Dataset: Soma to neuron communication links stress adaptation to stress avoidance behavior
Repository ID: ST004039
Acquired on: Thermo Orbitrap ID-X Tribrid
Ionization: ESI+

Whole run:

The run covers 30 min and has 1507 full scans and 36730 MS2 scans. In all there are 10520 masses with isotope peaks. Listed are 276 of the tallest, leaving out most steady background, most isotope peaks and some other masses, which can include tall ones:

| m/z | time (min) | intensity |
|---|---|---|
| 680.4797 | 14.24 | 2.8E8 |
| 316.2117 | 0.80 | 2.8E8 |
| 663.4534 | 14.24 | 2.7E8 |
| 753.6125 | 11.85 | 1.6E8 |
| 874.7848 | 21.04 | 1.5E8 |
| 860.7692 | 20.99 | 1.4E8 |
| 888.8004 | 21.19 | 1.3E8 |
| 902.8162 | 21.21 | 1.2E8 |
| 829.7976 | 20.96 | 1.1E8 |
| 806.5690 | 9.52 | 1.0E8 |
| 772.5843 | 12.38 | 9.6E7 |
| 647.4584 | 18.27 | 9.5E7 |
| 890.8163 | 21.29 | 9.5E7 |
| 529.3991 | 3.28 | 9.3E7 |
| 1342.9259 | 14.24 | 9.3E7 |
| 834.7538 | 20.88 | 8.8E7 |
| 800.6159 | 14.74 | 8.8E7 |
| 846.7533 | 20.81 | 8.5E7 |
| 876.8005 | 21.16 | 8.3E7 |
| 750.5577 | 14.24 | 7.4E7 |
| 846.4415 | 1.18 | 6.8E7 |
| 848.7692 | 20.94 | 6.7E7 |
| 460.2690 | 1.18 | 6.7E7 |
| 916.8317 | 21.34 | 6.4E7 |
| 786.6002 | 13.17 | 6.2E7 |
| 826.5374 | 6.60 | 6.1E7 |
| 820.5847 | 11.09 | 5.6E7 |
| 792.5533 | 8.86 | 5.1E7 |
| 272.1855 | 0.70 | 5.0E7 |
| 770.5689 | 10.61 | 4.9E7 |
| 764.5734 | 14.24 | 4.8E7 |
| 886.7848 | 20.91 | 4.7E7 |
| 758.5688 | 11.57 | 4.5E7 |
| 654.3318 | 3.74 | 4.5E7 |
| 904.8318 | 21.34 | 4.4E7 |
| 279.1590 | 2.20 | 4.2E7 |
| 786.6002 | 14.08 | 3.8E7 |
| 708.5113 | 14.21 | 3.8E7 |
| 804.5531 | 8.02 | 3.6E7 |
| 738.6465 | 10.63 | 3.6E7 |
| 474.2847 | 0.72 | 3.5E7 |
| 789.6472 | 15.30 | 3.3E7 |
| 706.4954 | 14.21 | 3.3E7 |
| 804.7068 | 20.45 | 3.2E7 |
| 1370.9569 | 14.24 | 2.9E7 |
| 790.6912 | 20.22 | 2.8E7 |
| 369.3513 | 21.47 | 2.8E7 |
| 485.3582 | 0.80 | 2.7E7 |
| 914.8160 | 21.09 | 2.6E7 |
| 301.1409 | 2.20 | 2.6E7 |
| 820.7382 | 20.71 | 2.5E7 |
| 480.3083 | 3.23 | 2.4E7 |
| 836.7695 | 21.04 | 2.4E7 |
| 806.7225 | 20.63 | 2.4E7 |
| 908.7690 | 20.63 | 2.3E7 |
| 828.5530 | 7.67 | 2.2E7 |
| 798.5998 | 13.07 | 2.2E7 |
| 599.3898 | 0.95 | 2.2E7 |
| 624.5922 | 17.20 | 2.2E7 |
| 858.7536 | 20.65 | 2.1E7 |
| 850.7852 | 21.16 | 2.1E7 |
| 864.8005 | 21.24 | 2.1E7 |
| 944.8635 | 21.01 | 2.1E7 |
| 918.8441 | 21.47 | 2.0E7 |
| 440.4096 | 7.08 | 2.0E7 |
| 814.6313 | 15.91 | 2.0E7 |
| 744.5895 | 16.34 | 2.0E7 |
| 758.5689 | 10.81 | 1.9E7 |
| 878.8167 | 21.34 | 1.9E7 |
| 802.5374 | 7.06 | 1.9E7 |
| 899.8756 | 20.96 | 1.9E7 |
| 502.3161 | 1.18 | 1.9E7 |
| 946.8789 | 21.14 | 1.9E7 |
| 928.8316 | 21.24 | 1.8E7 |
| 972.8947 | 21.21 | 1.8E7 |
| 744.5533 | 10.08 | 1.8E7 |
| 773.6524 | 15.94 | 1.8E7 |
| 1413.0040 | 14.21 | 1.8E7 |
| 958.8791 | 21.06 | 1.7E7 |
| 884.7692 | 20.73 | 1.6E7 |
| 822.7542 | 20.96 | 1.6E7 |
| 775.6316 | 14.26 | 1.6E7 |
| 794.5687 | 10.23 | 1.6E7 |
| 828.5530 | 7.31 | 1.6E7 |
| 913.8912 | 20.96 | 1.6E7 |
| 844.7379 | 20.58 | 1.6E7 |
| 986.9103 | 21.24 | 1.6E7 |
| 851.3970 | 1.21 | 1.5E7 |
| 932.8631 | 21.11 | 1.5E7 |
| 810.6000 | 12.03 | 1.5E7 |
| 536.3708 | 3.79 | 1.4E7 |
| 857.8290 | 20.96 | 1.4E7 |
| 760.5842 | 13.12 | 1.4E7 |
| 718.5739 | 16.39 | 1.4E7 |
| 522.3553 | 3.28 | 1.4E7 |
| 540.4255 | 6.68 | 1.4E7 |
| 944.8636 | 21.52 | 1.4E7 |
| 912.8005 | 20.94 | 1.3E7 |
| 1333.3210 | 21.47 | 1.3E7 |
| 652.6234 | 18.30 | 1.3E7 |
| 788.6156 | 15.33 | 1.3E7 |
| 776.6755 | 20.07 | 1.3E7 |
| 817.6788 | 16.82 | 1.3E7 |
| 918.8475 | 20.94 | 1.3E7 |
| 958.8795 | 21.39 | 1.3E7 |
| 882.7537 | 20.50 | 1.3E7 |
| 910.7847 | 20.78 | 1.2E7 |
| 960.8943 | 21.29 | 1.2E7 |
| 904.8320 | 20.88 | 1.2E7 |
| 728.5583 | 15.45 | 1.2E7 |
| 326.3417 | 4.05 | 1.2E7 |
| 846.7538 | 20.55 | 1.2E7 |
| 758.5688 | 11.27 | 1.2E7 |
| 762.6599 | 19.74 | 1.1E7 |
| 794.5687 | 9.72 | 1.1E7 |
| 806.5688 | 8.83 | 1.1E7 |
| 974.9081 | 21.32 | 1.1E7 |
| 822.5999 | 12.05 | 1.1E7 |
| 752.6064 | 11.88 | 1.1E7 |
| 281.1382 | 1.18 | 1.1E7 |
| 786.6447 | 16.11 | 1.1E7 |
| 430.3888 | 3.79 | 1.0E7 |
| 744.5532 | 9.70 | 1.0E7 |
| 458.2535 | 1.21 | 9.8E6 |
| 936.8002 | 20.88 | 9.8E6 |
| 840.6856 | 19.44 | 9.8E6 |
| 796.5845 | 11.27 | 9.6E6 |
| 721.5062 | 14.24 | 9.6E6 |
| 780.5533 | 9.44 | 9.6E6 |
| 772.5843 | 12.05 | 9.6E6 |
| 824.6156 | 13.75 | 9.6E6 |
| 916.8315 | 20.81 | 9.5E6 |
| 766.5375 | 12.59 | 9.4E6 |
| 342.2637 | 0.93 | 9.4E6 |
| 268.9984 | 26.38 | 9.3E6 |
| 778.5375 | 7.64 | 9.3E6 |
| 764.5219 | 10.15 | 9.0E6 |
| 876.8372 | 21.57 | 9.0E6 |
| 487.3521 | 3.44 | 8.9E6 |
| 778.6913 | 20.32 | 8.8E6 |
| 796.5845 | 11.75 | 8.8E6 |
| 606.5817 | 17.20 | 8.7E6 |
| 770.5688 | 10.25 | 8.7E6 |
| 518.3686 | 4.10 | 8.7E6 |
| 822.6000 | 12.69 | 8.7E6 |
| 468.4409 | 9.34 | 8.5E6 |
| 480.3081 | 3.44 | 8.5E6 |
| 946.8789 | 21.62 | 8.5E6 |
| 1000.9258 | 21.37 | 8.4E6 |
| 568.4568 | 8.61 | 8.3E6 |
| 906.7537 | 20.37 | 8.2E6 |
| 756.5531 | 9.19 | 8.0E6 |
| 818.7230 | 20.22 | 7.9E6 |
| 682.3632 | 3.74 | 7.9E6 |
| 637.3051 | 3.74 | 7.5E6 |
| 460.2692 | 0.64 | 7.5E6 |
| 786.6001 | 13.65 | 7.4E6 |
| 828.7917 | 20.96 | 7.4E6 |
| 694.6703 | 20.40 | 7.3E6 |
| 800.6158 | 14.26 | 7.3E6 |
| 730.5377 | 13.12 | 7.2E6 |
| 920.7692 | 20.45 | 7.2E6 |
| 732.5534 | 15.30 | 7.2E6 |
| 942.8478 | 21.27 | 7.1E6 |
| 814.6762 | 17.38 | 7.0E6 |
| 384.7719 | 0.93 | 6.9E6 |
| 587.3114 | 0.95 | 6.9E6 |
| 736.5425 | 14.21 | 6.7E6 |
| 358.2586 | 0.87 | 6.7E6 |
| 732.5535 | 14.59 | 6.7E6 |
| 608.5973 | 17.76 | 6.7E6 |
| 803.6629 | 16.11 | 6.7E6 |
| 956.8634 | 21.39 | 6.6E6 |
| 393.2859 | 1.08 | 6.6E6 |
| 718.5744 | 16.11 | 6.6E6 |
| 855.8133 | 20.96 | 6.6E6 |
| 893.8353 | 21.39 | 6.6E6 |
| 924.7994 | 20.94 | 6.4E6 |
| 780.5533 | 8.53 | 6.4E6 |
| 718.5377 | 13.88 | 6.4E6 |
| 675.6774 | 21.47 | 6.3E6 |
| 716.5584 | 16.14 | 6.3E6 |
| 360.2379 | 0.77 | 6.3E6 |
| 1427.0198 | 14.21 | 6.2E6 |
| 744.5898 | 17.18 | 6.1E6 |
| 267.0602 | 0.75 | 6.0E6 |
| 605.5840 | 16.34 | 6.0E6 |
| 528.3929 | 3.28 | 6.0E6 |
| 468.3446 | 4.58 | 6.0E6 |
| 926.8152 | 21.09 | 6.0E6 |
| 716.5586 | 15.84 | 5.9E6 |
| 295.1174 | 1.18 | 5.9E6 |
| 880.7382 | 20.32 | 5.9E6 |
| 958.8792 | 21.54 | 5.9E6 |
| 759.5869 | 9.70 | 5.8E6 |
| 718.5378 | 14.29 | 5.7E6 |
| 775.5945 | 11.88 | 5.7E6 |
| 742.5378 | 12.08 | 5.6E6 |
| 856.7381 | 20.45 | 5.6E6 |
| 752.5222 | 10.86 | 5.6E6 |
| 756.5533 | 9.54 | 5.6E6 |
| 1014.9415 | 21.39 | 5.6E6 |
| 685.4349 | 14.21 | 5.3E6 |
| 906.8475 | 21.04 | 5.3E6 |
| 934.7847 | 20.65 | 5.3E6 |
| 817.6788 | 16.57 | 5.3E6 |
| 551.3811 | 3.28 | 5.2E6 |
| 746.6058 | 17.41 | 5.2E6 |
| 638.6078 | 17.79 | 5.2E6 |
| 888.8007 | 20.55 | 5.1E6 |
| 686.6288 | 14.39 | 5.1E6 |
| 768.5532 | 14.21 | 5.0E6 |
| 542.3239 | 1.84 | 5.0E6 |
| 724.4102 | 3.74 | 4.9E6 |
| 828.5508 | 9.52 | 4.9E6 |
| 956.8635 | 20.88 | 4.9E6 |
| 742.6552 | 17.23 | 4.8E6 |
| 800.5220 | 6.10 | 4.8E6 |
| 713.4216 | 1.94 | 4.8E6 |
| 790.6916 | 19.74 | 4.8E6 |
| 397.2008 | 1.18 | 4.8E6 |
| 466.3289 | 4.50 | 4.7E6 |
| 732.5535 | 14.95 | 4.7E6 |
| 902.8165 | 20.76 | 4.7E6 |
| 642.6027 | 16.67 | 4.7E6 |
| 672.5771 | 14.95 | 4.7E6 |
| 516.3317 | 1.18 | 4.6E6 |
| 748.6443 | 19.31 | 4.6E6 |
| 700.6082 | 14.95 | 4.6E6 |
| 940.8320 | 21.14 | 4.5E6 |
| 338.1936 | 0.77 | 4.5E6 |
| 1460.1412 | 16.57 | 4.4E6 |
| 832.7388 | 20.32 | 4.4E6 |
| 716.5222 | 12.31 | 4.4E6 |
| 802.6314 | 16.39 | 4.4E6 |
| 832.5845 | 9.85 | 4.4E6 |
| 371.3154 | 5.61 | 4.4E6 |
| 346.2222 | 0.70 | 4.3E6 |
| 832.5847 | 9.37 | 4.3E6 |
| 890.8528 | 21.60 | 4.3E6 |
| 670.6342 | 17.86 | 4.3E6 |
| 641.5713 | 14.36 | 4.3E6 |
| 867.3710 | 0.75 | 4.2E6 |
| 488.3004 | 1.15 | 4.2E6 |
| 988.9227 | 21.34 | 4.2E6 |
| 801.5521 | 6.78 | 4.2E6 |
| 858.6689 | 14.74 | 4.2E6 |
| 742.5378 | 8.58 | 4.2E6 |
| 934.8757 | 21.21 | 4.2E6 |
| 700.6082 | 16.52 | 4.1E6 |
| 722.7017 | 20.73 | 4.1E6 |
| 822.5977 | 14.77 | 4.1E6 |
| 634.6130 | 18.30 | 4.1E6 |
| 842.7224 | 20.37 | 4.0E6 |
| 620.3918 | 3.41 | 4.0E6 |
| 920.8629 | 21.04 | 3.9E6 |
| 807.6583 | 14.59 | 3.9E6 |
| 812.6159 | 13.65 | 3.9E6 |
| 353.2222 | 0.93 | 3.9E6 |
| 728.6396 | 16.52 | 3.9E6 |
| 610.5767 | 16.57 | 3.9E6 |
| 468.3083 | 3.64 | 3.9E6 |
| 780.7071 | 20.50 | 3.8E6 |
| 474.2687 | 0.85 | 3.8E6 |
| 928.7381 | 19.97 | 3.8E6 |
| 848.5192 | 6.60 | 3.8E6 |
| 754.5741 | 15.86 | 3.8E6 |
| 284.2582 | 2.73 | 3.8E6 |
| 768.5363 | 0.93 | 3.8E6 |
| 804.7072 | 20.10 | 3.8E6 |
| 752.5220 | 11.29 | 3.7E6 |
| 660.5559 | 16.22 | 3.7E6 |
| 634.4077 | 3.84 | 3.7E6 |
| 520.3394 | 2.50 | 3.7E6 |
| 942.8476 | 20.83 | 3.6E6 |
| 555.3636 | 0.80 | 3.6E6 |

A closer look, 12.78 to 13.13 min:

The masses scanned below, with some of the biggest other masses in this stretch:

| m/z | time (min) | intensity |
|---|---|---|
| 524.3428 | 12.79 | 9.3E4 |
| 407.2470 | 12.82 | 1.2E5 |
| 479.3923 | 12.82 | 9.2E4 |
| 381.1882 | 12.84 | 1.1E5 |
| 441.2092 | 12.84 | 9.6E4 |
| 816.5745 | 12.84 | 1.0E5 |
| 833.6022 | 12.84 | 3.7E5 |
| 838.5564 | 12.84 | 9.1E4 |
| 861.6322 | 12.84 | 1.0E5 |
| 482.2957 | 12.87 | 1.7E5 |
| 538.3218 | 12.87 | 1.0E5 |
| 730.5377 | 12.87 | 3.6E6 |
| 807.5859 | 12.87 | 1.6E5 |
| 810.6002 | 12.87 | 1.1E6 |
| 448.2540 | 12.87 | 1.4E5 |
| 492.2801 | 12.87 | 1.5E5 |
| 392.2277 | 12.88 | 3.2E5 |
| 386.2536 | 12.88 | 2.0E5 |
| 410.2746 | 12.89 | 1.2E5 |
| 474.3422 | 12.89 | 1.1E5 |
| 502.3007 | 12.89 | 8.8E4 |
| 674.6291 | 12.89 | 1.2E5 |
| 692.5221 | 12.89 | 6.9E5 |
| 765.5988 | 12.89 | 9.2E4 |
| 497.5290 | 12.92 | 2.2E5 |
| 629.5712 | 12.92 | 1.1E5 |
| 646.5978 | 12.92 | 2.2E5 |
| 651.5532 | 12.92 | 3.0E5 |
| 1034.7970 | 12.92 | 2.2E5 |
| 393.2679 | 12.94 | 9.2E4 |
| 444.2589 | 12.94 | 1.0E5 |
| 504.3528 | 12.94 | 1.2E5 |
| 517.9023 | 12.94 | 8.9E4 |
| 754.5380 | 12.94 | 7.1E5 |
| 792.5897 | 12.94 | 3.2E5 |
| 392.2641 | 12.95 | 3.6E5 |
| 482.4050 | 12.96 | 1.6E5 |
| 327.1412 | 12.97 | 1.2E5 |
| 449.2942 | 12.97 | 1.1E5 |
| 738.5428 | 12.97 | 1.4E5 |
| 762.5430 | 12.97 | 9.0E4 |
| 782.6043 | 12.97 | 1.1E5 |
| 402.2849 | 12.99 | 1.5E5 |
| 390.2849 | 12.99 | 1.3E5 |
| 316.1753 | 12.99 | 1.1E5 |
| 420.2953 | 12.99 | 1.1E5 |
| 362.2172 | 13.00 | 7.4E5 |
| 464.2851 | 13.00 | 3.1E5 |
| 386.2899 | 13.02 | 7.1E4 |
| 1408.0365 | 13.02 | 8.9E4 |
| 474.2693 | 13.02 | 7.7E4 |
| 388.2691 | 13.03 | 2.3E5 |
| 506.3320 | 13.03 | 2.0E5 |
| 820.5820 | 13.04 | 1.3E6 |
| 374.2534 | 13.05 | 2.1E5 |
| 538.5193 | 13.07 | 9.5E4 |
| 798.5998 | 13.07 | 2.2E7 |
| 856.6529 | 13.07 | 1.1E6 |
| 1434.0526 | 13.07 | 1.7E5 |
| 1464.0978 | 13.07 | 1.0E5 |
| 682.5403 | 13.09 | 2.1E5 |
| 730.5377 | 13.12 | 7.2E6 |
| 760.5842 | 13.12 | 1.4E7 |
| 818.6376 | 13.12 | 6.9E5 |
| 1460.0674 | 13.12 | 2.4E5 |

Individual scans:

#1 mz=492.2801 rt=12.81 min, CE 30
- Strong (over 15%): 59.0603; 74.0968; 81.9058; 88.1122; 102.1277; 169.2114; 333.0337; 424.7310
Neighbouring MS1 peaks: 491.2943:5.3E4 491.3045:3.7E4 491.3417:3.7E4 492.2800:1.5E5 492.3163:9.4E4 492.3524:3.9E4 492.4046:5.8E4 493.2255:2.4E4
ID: By mass alone: 102.1277 C6H16N+, 88.1122 C5H14N+, 59.0603 C2H7N2+. The spectrum may be mixed.

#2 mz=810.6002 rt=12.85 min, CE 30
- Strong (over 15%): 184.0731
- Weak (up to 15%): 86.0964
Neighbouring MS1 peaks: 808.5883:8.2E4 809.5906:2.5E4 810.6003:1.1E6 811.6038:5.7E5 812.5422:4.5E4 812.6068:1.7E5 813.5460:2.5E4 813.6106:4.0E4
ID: Likely formula C46H84NO8P ([M+H]+, ion C46H85NO8P+).
Peak formulas, by exact mass:
184.0731 C5H15NO4P+

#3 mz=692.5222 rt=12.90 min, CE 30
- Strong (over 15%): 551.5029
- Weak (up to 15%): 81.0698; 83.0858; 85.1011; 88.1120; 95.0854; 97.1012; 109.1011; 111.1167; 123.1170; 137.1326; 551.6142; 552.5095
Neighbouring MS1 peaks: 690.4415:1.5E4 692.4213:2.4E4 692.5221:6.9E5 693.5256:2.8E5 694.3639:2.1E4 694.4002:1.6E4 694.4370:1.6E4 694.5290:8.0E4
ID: phosphatidylethanolamine; PE 32:0; C37H74NO8P; [M+H]+. Sum composition; the individual chains are not resolved.
Peak formulas, by exact mass:
81.0698 C6H9+
83.0858 C6H11+
95.0854 C7H11+
97.1012 C7H13+
109.1011 C8H13+
123.1170 C9H15+
137.1326 C10H17+
551.5029 C35H67O4+ (C2H8NO4P lost)

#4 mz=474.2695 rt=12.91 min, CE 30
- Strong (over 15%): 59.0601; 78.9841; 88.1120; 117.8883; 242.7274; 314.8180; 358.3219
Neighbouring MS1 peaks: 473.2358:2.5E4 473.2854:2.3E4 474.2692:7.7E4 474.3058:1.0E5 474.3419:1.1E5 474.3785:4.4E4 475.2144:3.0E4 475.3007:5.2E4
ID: By mass alone: 88.1120 C5H14N+, 59.0601 C2H7N2+. The spectrum may be mixed.

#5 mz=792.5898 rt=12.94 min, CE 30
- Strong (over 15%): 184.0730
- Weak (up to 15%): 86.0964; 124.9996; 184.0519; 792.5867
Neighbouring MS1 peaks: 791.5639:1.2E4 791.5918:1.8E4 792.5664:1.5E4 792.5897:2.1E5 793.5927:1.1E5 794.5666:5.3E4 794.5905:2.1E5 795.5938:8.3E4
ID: Lipid: PC O-38:6 (C46H82NO7P, [M+H]+).
Peak formulas, by exact mass:
86.0964 C5H12N+
184.0730 C5H15NO4P+
792.5867 C46H83NO7P+ precursor

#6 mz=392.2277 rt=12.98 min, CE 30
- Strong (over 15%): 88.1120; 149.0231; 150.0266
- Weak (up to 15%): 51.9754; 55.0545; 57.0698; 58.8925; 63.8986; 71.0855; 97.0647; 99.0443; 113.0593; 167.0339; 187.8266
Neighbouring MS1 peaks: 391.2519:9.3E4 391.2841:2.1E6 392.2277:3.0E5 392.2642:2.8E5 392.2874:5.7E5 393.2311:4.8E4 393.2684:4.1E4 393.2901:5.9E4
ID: Best ion formula, uncertain: C18H34NO8+. This spectrum alone may not be enough to confirm it. The spectrum may be mixed.
Peak formulas, by exact mass:
57.0698 C4H9+
71.0855 C5H11+
99.0443 C5H7O2+
113.0593 C6H9O2+
149.0231 C8H5O3+
167.0339 C8H7O4+

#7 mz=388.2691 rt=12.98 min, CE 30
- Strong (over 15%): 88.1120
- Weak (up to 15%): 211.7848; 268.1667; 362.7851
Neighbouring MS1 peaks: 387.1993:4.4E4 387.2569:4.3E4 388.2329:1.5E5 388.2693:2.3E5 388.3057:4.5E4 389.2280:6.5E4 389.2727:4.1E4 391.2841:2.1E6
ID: Best ion formula, uncertain: C20H38NO6+. Another ion of the same compound would help confirm this. The spectrum may be mixed.
Peak formulas, by exact mass:
88.1120 C5H14N+
268.1667 C15H24O4+•

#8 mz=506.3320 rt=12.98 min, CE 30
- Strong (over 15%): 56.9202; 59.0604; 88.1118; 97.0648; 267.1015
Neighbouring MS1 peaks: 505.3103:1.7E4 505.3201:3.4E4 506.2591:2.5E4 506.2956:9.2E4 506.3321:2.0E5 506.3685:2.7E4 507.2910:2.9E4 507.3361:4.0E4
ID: By mass alone: 97.0648 C6H9O+, 88.1118 C5H14N+, 59.0604 C2H7N2+.

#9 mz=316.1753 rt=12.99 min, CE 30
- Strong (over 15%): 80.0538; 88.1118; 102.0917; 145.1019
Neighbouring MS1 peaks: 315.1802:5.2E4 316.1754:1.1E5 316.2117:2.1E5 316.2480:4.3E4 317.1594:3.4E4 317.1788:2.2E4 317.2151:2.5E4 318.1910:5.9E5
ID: Best ion formula, uncertain: C15H26NO6+. A better scan would help confirm this. The spectrum may be mixed.
Peak formulas, by exact mass:
88.1118 C5H14N+
102.0917 C5H12NO+
145.1019 C11H13+

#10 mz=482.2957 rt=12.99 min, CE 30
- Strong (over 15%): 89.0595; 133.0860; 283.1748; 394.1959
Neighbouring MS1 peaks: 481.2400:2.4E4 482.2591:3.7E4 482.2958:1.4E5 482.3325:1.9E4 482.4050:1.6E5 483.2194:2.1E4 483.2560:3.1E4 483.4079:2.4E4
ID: Best ion formula, uncertain: C22H44NO10+. The spectrum may be mixed.
Peak formulas, by exact mass:
89.0595 C4H9O2+
133.0860 C6H13O3+
283.1748 C12H27O7+ (C10H17NO3 lost)

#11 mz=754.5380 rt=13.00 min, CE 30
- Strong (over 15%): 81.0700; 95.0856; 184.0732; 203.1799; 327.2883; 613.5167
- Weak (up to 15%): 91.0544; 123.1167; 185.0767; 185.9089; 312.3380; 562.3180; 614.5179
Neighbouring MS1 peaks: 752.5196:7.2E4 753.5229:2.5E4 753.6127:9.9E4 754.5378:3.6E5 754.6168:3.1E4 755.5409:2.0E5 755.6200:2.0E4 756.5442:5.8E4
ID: Ion formula C42H77NO8P+; adduct and structure open.
Peak formulas, by exact mass:
81.0700 C6H9+
91.0544 C7H7+
95.0856 C7H11+
123.1167 C9H15+
184.0732 C5H15NO4P+
203.1799 C15H23+
327.2883 C20H39O3+
613.5167 C40H69O4+ (C2H8NO4P lost)

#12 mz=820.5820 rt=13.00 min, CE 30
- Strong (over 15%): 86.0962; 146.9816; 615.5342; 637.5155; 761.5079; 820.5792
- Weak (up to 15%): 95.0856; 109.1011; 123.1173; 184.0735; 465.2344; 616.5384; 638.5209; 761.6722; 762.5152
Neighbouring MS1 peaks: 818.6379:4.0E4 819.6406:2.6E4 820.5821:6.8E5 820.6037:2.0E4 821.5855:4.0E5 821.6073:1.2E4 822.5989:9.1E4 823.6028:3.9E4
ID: Best ion formula, uncertain: C45H84NNaO8P+.
Peak formulas, by exact mass:
86.0962 C5H12N+
95.0856 C7H11+
146.9816 C2H5NaO4P+
615.5342 C40H71O4+
761.5079 C42H75NaO8P+ (C3H9N lost)
820.5792 C45H84NNaO8P+ precursor

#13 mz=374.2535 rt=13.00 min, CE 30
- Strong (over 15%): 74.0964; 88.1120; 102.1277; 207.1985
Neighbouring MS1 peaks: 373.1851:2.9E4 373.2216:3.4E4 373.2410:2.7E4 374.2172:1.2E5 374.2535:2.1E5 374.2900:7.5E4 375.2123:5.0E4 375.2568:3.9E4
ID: Best ion formula, uncertain: C19H36NO6+. The spectrum may be mixed.
Peak formulas, by exact mass:
74.0964 C4H12N+
88.1120 C5H14N+
102.1277 C6H16N+

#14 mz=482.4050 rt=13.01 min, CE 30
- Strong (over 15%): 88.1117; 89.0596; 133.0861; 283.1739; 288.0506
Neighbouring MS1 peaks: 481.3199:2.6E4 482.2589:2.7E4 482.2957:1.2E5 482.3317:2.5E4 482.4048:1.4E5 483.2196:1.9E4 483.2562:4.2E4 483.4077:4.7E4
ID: Ion formula C25H56NO7+; adduct and structure open. A better scan would help confirm this. The spectrum may be mixed.
Peak formulas, by exact mass:
283.1739 C12H27O7+ (C13H29N lost)

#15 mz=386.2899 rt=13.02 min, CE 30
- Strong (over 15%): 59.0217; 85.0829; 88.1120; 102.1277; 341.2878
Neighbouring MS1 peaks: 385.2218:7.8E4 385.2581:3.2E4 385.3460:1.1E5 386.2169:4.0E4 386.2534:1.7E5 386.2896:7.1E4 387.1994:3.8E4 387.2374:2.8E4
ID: Best ion formula, uncertain: C21H40NO5+. The spectrum may be mixed.
Peak formulas, by exact mass:
88.1120 C5H14N+
102.1277 C6H16N+
Chance of each structure for C21H36O5 [M+NH4]+:
Carboprost, CCCCCC(C)(O)C=CC1C(O)CC(O)C1CC=CCCCC(=O)O: 26%
something else: 74%

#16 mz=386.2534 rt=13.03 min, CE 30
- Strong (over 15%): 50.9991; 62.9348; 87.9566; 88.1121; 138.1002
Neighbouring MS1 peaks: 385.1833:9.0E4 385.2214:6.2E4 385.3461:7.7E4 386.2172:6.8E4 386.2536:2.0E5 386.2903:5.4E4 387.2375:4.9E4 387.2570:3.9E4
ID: Best ion formula, uncertain: C20H36NO6+. A better scan would help confirm this. Some main peaks are unassigned, so the spectrum may be mixed. The spectrum may be mixed.

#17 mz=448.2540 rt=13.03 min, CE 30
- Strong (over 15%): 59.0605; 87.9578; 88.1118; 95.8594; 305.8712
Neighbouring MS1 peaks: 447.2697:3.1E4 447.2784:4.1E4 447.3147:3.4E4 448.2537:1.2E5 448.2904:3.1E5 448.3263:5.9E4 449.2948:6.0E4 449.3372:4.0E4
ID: By mass alone: 88.1118 C5H14N+, 59.0605 C2H7N2+. The spectrum may be mixed.

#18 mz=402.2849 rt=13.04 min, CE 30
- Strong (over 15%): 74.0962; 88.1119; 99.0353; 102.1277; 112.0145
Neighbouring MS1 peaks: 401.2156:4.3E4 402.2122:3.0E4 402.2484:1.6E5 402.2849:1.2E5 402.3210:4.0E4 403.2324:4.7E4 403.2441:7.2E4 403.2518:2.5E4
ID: Best ion formula, uncertain: C21H40NO6+. A better scan would help confirm this. The spectrum may be mixed.
Peak formulas, by exact mass:
74.0962 C4H12N+
88.1119 C5H14N+
102.1277 C6H16N+
112.0145 C5H4O3+•

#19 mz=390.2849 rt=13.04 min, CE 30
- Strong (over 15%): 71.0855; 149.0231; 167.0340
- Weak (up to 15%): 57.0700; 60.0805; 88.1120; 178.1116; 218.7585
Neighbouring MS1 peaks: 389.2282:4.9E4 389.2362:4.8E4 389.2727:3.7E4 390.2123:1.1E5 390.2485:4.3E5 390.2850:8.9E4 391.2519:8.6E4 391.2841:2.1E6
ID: Best ion formula, uncertain: C20H40NO6+. Another ion of the same compound would help confirm this. The spectrum may be mixed.
Peak formulas, by exact mass:
57.0700 C4H9+
60.0805 C3H10N+
71.0855 C5H11+
88.1120 C5H14N+
149.0231 C8H5O3+
167.0340 C8H7O4+

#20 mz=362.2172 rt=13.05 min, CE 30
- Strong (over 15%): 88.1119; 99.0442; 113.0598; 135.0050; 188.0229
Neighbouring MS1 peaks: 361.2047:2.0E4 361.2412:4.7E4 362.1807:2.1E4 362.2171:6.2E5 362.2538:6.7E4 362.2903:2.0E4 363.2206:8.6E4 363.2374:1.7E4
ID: Best ion formula, uncertain: C17H32NO7+. A better scan would help confirm this.
Peak formulas, by exact mass:
99.0442 C5H7O2+
113.0598 C6H9O2+

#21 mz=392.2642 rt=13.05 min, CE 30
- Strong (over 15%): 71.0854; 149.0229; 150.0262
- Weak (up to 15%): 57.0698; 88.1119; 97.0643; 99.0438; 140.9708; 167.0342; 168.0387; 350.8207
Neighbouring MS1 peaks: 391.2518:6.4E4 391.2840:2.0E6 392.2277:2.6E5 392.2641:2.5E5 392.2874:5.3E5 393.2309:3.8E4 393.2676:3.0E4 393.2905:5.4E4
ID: Best ion formula, uncertain: C19H38NO7+. Another ion of the same compound would help confirm this. The spectrum may be mixed.
Peak formulas, by exact mass:
57.0698 C4H9+
71.0854 C5H11+
88.1119 C5H14N+
97.0643 C6H9O+
99.0438 C5H7O2+
149.0229 C8H5O3+
167.0342 C8H7O4+

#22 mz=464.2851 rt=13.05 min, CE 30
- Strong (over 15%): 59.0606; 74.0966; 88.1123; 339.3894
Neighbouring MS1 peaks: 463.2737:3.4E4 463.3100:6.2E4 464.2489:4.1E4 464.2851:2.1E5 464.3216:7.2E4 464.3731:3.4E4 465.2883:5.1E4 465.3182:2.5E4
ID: Best ion formula, uncertain: C22H42NO9+. Another ion of the same compound would help confirm this.
Peak formulas, by exact mass:
74.0966 C4H12N+
88.1123 C5H14N+

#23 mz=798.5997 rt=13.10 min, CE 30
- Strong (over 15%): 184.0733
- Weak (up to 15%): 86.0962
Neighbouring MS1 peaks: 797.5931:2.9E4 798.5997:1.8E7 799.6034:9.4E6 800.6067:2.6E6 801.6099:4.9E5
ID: Best ion formula, uncertain: C45H85NO8P+.
Peak formulas, by exact mass:
184.0733 C5H15NO4P+

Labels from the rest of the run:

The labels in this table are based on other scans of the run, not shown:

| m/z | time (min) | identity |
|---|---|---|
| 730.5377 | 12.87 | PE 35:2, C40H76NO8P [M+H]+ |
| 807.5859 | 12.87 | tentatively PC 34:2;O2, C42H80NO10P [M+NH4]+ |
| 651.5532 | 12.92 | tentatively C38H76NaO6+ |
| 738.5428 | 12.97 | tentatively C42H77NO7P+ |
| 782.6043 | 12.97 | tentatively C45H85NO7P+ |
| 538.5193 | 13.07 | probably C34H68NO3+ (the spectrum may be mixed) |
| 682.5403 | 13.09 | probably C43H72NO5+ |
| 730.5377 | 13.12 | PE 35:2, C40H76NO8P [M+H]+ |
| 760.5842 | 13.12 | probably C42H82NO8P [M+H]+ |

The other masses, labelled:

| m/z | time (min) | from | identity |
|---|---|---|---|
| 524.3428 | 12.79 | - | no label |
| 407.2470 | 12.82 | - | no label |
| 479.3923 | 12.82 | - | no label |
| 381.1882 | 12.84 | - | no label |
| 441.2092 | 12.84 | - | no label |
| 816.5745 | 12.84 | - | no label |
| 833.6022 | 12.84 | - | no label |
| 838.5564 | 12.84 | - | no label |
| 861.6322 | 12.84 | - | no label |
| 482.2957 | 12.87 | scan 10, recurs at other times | tentatively C22H44NO10+ (the spectrum may be mixed) (perhaps background, or a peak's tail) |
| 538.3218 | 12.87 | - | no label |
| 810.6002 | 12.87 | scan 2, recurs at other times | probably C46H84NO8P [M+H]+ (perhaps background, or a peak's tail) |
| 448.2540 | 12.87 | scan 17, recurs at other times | no label (perhaps background, or a peak's tail) |
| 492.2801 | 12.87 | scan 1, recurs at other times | no label (perhaps background, or a peak's tail) |
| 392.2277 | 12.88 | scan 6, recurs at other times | tentatively C18H34NO8+ (the spectrum may be mixed) (perhaps background, or a peak's tail) |
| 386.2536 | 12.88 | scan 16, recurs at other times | tentatively C20H36NO6+ (the spectrum may be mixed) (perhaps background, or a peak's tail) |
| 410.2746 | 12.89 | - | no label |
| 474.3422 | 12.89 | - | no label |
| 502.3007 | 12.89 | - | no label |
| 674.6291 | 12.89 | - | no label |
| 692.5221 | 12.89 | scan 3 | PE 32:0, C37H74NO8P [M+H]+ |
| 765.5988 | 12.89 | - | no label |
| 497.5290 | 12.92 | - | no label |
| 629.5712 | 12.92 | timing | probably [M+H]+ of the molecule that gives 651.5532 (tentatively C38H76O6) |
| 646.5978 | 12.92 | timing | probably [M+NH4]+ of the molecule that gives 651.5532 (tentatively C38H76O6) |
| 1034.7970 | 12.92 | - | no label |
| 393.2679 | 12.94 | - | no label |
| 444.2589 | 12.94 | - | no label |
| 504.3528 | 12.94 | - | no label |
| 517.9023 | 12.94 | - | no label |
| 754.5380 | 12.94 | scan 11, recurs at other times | C42H77NO8P+ (perhaps background, or a peak's tail) |
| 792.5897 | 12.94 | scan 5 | PC O-38:6, C46H82NO7P [M+H]+ |
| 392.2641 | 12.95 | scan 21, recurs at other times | tentatively C19H38NO7+ (the spectrum may be mixed) (perhaps background, or a peak's tail) |
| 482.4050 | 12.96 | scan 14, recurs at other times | probably C25H56NO7+ (the spectrum may be mixed) (perhaps background, or a peak's tail) |
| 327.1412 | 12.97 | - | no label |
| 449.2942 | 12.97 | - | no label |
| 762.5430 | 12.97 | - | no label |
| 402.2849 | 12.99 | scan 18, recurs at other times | tentatively C21H40NO6+ (the spectrum may be mixed) (perhaps background, or a peak's tail) |
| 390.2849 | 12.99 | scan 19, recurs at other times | tentatively C20H40NO6+ (the spectrum may be mixed) (perhaps background, or a peak's tail) |
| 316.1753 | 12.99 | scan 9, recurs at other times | tentatively C15H26NO6+ (the spectrum may be mixed) (perhaps background, or a peak's tail) |
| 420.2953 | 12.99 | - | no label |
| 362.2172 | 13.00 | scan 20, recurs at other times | tentatively C17H32NO7+ (perhaps background, or a peak's tail) |
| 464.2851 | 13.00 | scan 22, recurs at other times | tentatively C22H42NO9+ (perhaps background, or a peak's tail) |
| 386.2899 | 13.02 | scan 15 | tentatively C21H40NO5+ (the spectrum may be mixed) |
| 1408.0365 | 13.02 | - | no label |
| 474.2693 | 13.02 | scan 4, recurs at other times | no label (perhaps background, or a peak's tail) |
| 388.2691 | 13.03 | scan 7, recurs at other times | tentatively C20H38NO6+ (the spectrum may be mixed) (perhaps background, or a peak's tail) |
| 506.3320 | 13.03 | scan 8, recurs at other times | no label (perhaps background, or a peak's tail) |
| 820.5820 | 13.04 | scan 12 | tentatively C45H84NNaO8P+ |
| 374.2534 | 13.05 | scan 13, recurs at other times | tentatively C19H36NO6+ (the spectrum may be mixed) (perhaps background, or a peak's tail) |
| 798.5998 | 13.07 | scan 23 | tentatively C45H85NO8P+ |
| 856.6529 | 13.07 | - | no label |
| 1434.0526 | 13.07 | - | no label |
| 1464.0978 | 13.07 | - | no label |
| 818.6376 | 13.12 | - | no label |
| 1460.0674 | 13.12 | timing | probably [2M+H]+ of the molecule that gives 730.5377 (PE 35:2) |

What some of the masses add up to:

- At 12.92 min, 3 masses probably come from one molecule, C38H76O6: 651.5532 [M+Na]+, 629.5712 [M+H]+ and 646.5978 [M+NH4]+.
- At 13.12 min, 2 masses probably come from one molecule, PE 35:2 (C40H76NO8P): 730.5377 [M+H]+ and 1460.0674 [2M+H]+.